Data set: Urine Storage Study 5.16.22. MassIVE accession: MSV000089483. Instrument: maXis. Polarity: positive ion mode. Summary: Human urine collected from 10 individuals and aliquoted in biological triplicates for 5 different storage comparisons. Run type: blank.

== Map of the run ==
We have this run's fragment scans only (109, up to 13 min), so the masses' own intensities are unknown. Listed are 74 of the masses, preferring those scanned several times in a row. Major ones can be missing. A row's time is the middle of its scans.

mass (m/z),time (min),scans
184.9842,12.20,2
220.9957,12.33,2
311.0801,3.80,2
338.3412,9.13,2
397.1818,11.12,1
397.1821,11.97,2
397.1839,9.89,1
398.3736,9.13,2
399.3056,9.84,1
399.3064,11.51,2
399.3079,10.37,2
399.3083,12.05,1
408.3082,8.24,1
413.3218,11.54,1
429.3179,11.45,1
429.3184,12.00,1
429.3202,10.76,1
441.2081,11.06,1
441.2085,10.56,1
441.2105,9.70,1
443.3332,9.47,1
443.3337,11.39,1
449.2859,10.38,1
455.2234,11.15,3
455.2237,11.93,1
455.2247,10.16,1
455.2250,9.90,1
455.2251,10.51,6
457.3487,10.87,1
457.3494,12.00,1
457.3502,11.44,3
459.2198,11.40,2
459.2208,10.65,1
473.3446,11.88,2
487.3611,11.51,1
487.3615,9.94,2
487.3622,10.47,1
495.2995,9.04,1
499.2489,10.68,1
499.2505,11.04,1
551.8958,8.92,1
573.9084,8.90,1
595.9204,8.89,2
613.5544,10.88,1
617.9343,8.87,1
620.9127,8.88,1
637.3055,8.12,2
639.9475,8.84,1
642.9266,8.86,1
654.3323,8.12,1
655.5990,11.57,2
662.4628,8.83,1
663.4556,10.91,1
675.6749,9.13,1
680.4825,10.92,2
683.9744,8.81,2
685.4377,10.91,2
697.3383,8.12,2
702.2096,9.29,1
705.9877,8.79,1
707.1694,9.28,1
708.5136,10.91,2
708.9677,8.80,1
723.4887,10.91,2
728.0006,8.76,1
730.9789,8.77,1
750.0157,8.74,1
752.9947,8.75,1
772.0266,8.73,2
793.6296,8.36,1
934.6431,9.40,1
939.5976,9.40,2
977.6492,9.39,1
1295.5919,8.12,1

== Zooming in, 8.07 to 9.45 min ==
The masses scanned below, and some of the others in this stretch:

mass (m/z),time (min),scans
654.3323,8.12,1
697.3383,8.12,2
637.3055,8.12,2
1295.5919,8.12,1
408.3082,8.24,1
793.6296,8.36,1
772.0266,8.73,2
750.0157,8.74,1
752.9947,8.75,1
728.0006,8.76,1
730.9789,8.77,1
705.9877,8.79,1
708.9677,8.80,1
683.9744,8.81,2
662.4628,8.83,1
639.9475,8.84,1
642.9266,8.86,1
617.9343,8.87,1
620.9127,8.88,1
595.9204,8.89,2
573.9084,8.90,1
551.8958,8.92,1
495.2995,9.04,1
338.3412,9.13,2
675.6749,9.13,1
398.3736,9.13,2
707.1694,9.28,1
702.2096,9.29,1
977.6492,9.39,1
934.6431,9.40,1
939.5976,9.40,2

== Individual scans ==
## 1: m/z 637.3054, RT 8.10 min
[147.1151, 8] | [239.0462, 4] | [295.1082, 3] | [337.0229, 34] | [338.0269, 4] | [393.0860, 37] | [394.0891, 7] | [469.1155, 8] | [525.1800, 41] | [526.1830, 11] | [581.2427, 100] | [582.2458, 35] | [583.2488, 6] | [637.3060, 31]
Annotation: Assigned product ions: 581.2427 C29H43O8P2+, 525.1800 C25H35O8P2+, 393.0860 C15H23O8P2+, 147.1151 C11H15+. Tentative composition C33H51O8P2+. Estimated probability 0.58.

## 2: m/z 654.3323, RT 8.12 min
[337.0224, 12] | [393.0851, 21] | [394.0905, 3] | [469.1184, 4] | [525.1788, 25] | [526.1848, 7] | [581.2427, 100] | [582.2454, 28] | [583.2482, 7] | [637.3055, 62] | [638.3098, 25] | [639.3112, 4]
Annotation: Tentative composition C33H54NO8P2+. The call may need more than this one scan. Estimated probability 0.60.
Candidates for C33H50O8P2 [M+NH4]+, with the chance of each: CC(C)(C)c1ccc(OP2(=O)OCC3(CO2)COP(=O)(Oc2ccc(C(C)(C)C)cc2C(C)(C)C)OC3)c(C(C)(C)C)c1 (30%); not listed (70%)

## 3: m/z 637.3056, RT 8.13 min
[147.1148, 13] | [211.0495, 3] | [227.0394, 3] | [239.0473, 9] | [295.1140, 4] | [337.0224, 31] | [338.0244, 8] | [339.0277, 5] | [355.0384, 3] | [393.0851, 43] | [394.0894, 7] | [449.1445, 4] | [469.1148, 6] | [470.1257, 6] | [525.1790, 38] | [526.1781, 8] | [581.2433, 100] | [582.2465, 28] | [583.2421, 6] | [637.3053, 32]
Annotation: Fragments: 581.2433 C29H43O8P2+, 525.1790 C25H35O8P2+, 469.1148 C21H27O8P2+, 393.0851 C15H23O8P2+. Tentative composition C33H51O8P2+. Estimated probability 0.58.
Candidates for C33H50O8P2 [M+H]+, with the chance of each: CC(C)(C)c1ccc(OP2(=O)OCC3(CO2)COP(=O)(Oc2ccc(C(C)(C)C)cc2C(C)(C)C)OC3)c(C(C)(C)C)c1 (47%); not listed (53%)

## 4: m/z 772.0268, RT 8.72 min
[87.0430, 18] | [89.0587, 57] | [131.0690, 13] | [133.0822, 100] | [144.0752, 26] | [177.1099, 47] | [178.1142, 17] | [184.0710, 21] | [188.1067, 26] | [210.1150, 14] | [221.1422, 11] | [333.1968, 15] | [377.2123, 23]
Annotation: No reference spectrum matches. No formula scored well. Small ions: 144.0752 C5H10N3O2+, 89.0587 C4H9O2+, 87.0430 C4H7O2+.

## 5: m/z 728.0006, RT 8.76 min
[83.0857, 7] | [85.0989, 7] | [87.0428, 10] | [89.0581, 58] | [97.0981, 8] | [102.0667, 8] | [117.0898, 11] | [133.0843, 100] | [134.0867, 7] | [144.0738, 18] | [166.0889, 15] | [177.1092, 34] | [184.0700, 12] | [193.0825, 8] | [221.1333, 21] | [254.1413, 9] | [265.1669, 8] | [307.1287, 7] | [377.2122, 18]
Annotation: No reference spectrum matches. No formula scored well. Small ions: 89.0581 C4H9O2+, 87.0428 C4H7O2+, 83.0857 C6H11+.

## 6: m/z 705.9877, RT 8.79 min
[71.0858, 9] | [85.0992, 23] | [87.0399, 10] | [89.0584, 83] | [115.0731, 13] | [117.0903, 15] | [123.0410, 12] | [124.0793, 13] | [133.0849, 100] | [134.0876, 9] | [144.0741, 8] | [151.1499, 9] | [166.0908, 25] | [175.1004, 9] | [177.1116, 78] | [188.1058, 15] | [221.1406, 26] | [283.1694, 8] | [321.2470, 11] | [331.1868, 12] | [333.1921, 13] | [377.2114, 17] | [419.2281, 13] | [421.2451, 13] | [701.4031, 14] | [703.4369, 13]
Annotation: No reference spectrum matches. No formula scored well. Small ions: 89.0584 C4H9O2+, 71.0858 C5H11+.

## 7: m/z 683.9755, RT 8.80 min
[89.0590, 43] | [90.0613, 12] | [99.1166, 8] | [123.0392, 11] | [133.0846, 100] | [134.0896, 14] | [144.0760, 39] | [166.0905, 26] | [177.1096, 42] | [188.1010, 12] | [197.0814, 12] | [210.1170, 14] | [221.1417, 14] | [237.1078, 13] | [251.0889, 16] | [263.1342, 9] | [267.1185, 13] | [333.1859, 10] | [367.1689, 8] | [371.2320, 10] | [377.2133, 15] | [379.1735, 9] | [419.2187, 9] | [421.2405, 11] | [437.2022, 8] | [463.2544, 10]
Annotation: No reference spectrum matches. No formula scored well. Small ions: 99.1166 C7H15+, 89.0590 C4H9O2+.

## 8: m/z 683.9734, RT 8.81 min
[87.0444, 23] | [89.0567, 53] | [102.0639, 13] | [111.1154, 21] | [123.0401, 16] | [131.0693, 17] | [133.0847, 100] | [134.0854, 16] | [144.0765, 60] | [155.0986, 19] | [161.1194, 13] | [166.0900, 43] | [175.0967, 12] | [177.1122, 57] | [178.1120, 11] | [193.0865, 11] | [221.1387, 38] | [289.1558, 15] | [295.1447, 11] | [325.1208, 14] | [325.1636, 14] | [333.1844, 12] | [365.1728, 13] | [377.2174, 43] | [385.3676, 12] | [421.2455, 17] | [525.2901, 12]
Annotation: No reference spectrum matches. No formula scored well. Small ions: 111.1154 C8H15+, 87.0444 C4H7O2+.

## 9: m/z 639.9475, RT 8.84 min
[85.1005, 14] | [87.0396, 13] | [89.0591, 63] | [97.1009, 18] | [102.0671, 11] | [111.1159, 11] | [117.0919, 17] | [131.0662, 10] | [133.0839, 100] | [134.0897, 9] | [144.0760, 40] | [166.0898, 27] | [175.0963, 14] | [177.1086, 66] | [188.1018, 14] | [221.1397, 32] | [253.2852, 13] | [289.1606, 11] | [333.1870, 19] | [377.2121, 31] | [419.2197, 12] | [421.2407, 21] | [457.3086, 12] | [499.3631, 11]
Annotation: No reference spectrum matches. No formula scored well. Small ions: 117.0919 C6H13O2+, 111.1159 C8H15+, 97.1009 C7H13+, 89.0591 C4H9O2+, 85.1005 C6H13+.

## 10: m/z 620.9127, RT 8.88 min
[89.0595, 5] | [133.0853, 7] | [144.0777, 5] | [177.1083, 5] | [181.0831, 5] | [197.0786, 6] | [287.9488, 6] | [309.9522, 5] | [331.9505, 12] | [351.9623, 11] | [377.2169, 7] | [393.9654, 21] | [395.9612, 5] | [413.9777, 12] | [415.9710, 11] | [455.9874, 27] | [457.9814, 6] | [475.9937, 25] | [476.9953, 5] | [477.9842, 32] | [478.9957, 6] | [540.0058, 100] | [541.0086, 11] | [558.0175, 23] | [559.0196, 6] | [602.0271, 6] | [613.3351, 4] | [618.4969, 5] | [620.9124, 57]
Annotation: Likely inorganic or metal-containing ion. Estimated probability 0.80.

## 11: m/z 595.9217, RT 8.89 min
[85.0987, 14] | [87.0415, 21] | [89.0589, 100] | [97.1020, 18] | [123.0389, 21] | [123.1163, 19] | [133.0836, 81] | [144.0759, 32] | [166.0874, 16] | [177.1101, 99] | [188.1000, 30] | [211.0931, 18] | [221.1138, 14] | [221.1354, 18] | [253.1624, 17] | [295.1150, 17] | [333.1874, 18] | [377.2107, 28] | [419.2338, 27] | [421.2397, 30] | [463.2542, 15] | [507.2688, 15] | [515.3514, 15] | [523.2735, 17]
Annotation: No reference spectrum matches. No formula scored well. Small ions: 123.1163 C9H15+, 97.1020 C7H13+, 89.0589 C4H9O2+.

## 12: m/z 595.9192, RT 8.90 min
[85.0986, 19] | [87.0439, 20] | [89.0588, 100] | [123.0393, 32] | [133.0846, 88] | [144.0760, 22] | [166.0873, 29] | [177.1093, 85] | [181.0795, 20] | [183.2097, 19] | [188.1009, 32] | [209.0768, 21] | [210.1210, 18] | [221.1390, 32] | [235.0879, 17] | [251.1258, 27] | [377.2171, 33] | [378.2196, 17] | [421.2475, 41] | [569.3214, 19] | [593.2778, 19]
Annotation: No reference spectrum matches. No formula scored well. Small ions: 89.0588 C4H9O2+, 87.0439 C4H7O2+.

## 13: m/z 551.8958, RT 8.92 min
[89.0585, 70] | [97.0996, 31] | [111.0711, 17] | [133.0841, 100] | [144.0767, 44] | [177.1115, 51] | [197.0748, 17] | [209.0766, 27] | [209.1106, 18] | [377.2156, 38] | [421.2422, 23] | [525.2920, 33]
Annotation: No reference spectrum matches. No formula scored well. Small ions: 97.0996 C7H13+, 89.0585 C4H9O2+.

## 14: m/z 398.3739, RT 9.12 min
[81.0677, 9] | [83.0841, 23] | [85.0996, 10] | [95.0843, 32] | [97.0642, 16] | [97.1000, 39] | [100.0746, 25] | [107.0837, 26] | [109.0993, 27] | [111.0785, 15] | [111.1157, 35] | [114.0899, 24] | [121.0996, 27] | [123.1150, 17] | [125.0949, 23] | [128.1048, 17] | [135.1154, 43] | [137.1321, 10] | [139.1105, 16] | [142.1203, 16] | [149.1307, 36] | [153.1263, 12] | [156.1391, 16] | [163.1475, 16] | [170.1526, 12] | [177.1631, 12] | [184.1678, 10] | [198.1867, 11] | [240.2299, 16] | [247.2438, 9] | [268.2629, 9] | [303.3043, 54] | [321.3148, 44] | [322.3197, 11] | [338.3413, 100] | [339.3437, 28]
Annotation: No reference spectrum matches. Formula candidates: C23H48N3O2+, score 0.26. Small ions: 163.1475 C12H19+, 156.1391 C9H18NO+, 111.1157 C8H15+, 97.1000 C7H13+, 83.0841 C6H11+.

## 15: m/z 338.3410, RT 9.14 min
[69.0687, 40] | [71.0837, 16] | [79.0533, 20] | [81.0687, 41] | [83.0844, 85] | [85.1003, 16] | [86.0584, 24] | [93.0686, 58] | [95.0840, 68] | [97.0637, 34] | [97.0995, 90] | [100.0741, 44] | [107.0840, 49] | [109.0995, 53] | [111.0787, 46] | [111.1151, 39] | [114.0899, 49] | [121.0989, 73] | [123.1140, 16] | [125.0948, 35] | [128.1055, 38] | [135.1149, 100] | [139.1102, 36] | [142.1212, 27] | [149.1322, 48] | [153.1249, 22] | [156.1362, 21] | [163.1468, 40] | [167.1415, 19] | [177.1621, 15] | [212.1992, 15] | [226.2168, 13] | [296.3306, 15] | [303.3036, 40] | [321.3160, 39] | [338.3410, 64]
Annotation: Assigned ions: 97.0995 C7H13+, 83.0844 C6H11+. Composition C22H44NO+; not identified further. Estimated probability 1.00. Likely class: Fatty Acyls.

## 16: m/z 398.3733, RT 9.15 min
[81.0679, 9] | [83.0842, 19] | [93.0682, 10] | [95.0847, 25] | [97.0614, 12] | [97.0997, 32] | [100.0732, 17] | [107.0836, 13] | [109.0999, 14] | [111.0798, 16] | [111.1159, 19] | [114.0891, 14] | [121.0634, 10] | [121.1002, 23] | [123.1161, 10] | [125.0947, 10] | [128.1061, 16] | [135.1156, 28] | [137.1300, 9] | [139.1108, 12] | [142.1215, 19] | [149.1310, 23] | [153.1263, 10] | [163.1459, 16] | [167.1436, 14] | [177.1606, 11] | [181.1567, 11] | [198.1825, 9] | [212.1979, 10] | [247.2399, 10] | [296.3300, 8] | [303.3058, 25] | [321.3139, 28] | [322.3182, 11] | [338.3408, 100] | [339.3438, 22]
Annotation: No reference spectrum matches. Formula candidates: C23H48N3O2+, score 0.29. Small ions: 167.1436 C11H19O+, 111.1159 C8H15+, 97.0997 C7H13+, 83.0842 C6H11+.

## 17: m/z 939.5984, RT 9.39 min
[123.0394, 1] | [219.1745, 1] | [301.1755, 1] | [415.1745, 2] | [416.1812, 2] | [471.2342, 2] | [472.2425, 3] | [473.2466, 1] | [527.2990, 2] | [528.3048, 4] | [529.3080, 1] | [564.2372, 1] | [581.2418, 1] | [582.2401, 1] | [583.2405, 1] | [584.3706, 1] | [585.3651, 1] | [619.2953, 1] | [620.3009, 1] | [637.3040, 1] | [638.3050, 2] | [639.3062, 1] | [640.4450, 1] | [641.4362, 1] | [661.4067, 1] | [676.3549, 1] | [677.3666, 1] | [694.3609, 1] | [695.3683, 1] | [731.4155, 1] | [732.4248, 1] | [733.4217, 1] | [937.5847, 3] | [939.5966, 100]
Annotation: Assigned ions: 733.4217 C42H62NaO9+, 695.3683 C38H56NaO10+, 637.3040 C36H45O10+, 219.1745 C15H23O+. Tentative composition C56H84NaO10+. Estimated probability 0.57.
Candidates for C56H84O10 [M+Na]+, with the chance of each: CC(C)(C)c1cc(CCC(=O)OCC(CO)(COC(=O)CCc2cc(C(C)(C)C)c(O)c(C(C)(C)C)c2)COC(=O)CCc2cc(C(C)(C)C)c(O)c(C(C)(C)C)c2)cc(C(C)(C)C)c1O (38%); not listed (62%)

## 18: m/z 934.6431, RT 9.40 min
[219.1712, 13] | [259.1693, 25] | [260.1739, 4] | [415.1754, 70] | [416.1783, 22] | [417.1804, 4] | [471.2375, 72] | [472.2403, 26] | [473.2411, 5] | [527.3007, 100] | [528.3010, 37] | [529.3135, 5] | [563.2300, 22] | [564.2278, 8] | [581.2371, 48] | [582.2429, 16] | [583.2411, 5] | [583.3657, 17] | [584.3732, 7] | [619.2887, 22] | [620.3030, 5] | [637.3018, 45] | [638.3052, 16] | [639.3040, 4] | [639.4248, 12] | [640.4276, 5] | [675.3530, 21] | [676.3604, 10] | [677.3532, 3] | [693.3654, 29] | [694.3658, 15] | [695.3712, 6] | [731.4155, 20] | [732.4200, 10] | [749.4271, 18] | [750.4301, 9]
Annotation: Tentatively CC(C)(C)c1cc(CCC(=O)OCC(CO)(COC(=O)CCc2cc(C(C)(C)C)c(O)c(C(C)(C)C)c2)COC(=O)CCc2cc(C(C)(C)C)c(O)c(C(C)(C)C)c2)cc(C(C)(C)C)c1O (C56H84O10, [M+NH4]+). A better scan would help confirm this. Estimated probability 0.64.
Candidates for C56H84O10 [M+NH4]+, with the chance of each: CC(C)(C)c1cc(CCC(=O)OCC(CO)(COC(=O)CCc2cc(C(C)(C)C)c(O)c(C(C)(C)C)c2)COC(=O)CCc2cc(C(C)(C)C)c(O)c(C(C)(C)C)c2)cc(C(C)(C)C)c1O (64%); not listed (36%)

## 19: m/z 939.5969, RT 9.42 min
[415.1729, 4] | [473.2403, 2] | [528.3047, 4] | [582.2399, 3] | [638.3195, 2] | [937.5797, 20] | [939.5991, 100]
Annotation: Comes out with scan 18, and the two masses fit one molecule, C56H84O10, as [M+NH4]+ there and [M+Na]+ here. So this ion is probably C56H84NaO10+.

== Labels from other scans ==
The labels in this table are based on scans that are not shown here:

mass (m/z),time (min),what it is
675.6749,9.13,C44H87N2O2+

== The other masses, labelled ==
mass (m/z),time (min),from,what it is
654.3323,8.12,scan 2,tentatively C33H54NO8P2+
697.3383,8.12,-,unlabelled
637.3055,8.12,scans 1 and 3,tentatively C33H51O8P2+
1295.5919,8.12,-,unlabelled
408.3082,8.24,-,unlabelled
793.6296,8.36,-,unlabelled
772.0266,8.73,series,"probably a PEG-type polymer or detergent, in a series with steps of C2H4O"
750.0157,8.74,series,"probably a PEG-type polymer or detergent, in a series with steps of C2H4O"
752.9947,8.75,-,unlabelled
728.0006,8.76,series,"probably a PEG-type polymer or detergent, in a series with steps of C2H4O"
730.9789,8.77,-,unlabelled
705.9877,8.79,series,"probably a PEG-type polymer or detergent, in a series with steps of C2H4O"
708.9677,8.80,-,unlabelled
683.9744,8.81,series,"probably a PEG-type polymer or detergent, in a series with steps of C2H4O"
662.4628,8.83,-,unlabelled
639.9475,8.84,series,"probably a PEG-type polymer or detergent, in a series with steps of C2H4O"
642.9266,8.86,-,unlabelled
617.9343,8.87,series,"probably a PEG-type polymer or detergent, in a series with steps of C2H4O"
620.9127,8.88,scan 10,probably an inorganic or metal-containing ion
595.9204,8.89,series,"probably a PEG-type polymer or detergent, in a series with steps of C2H4O"
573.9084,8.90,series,"probably a PEG-type polymer or detergent, in a series with steps of C2H4O"
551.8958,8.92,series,"probably a PEG-type polymer or detergent, in a series with steps of C2H4O"
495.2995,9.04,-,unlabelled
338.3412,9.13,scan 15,C22H44NO+
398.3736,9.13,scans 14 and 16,unlabelled
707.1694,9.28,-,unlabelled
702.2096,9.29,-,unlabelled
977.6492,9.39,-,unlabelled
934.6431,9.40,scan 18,"tentatively CC(C)(C)c1cc(CCC(=O)OCC(CO)(COC(=O)CCc2cc(C(C)(C)C)c(O)c(C(C)(C)C)c2)COC(=O)CCc2cc(C(C)(C)C)c(O)c(C(C)(C)C)c2)cc(C(C)(C)C)c1O, C56H84O10 [M+NH4]+, usually a lab contaminant"
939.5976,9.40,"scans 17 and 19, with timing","probably [M+Na]+ of the molecule that gives 934.6431 (C56H84O10), usually a lab contaminant"

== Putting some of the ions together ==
- At 9.40 min, 2 masses probably come from one molecule, tentatively CC(C)(C)c1cc(CCC(=O)OCC(CO)(COC(=O)CCc2cc(C(C)(C)C)c(O)c(C(C)(C)C)c2)COC(=O)CCc2cc(C(C)(C)C)c(O)c(C(C)(C)C)c2)cc(C(C)(C)C)c1O (C56H84O10), usually a lab contaminant: 934.6431 [M+NH4]+ and 939.5976 [M+Na]+.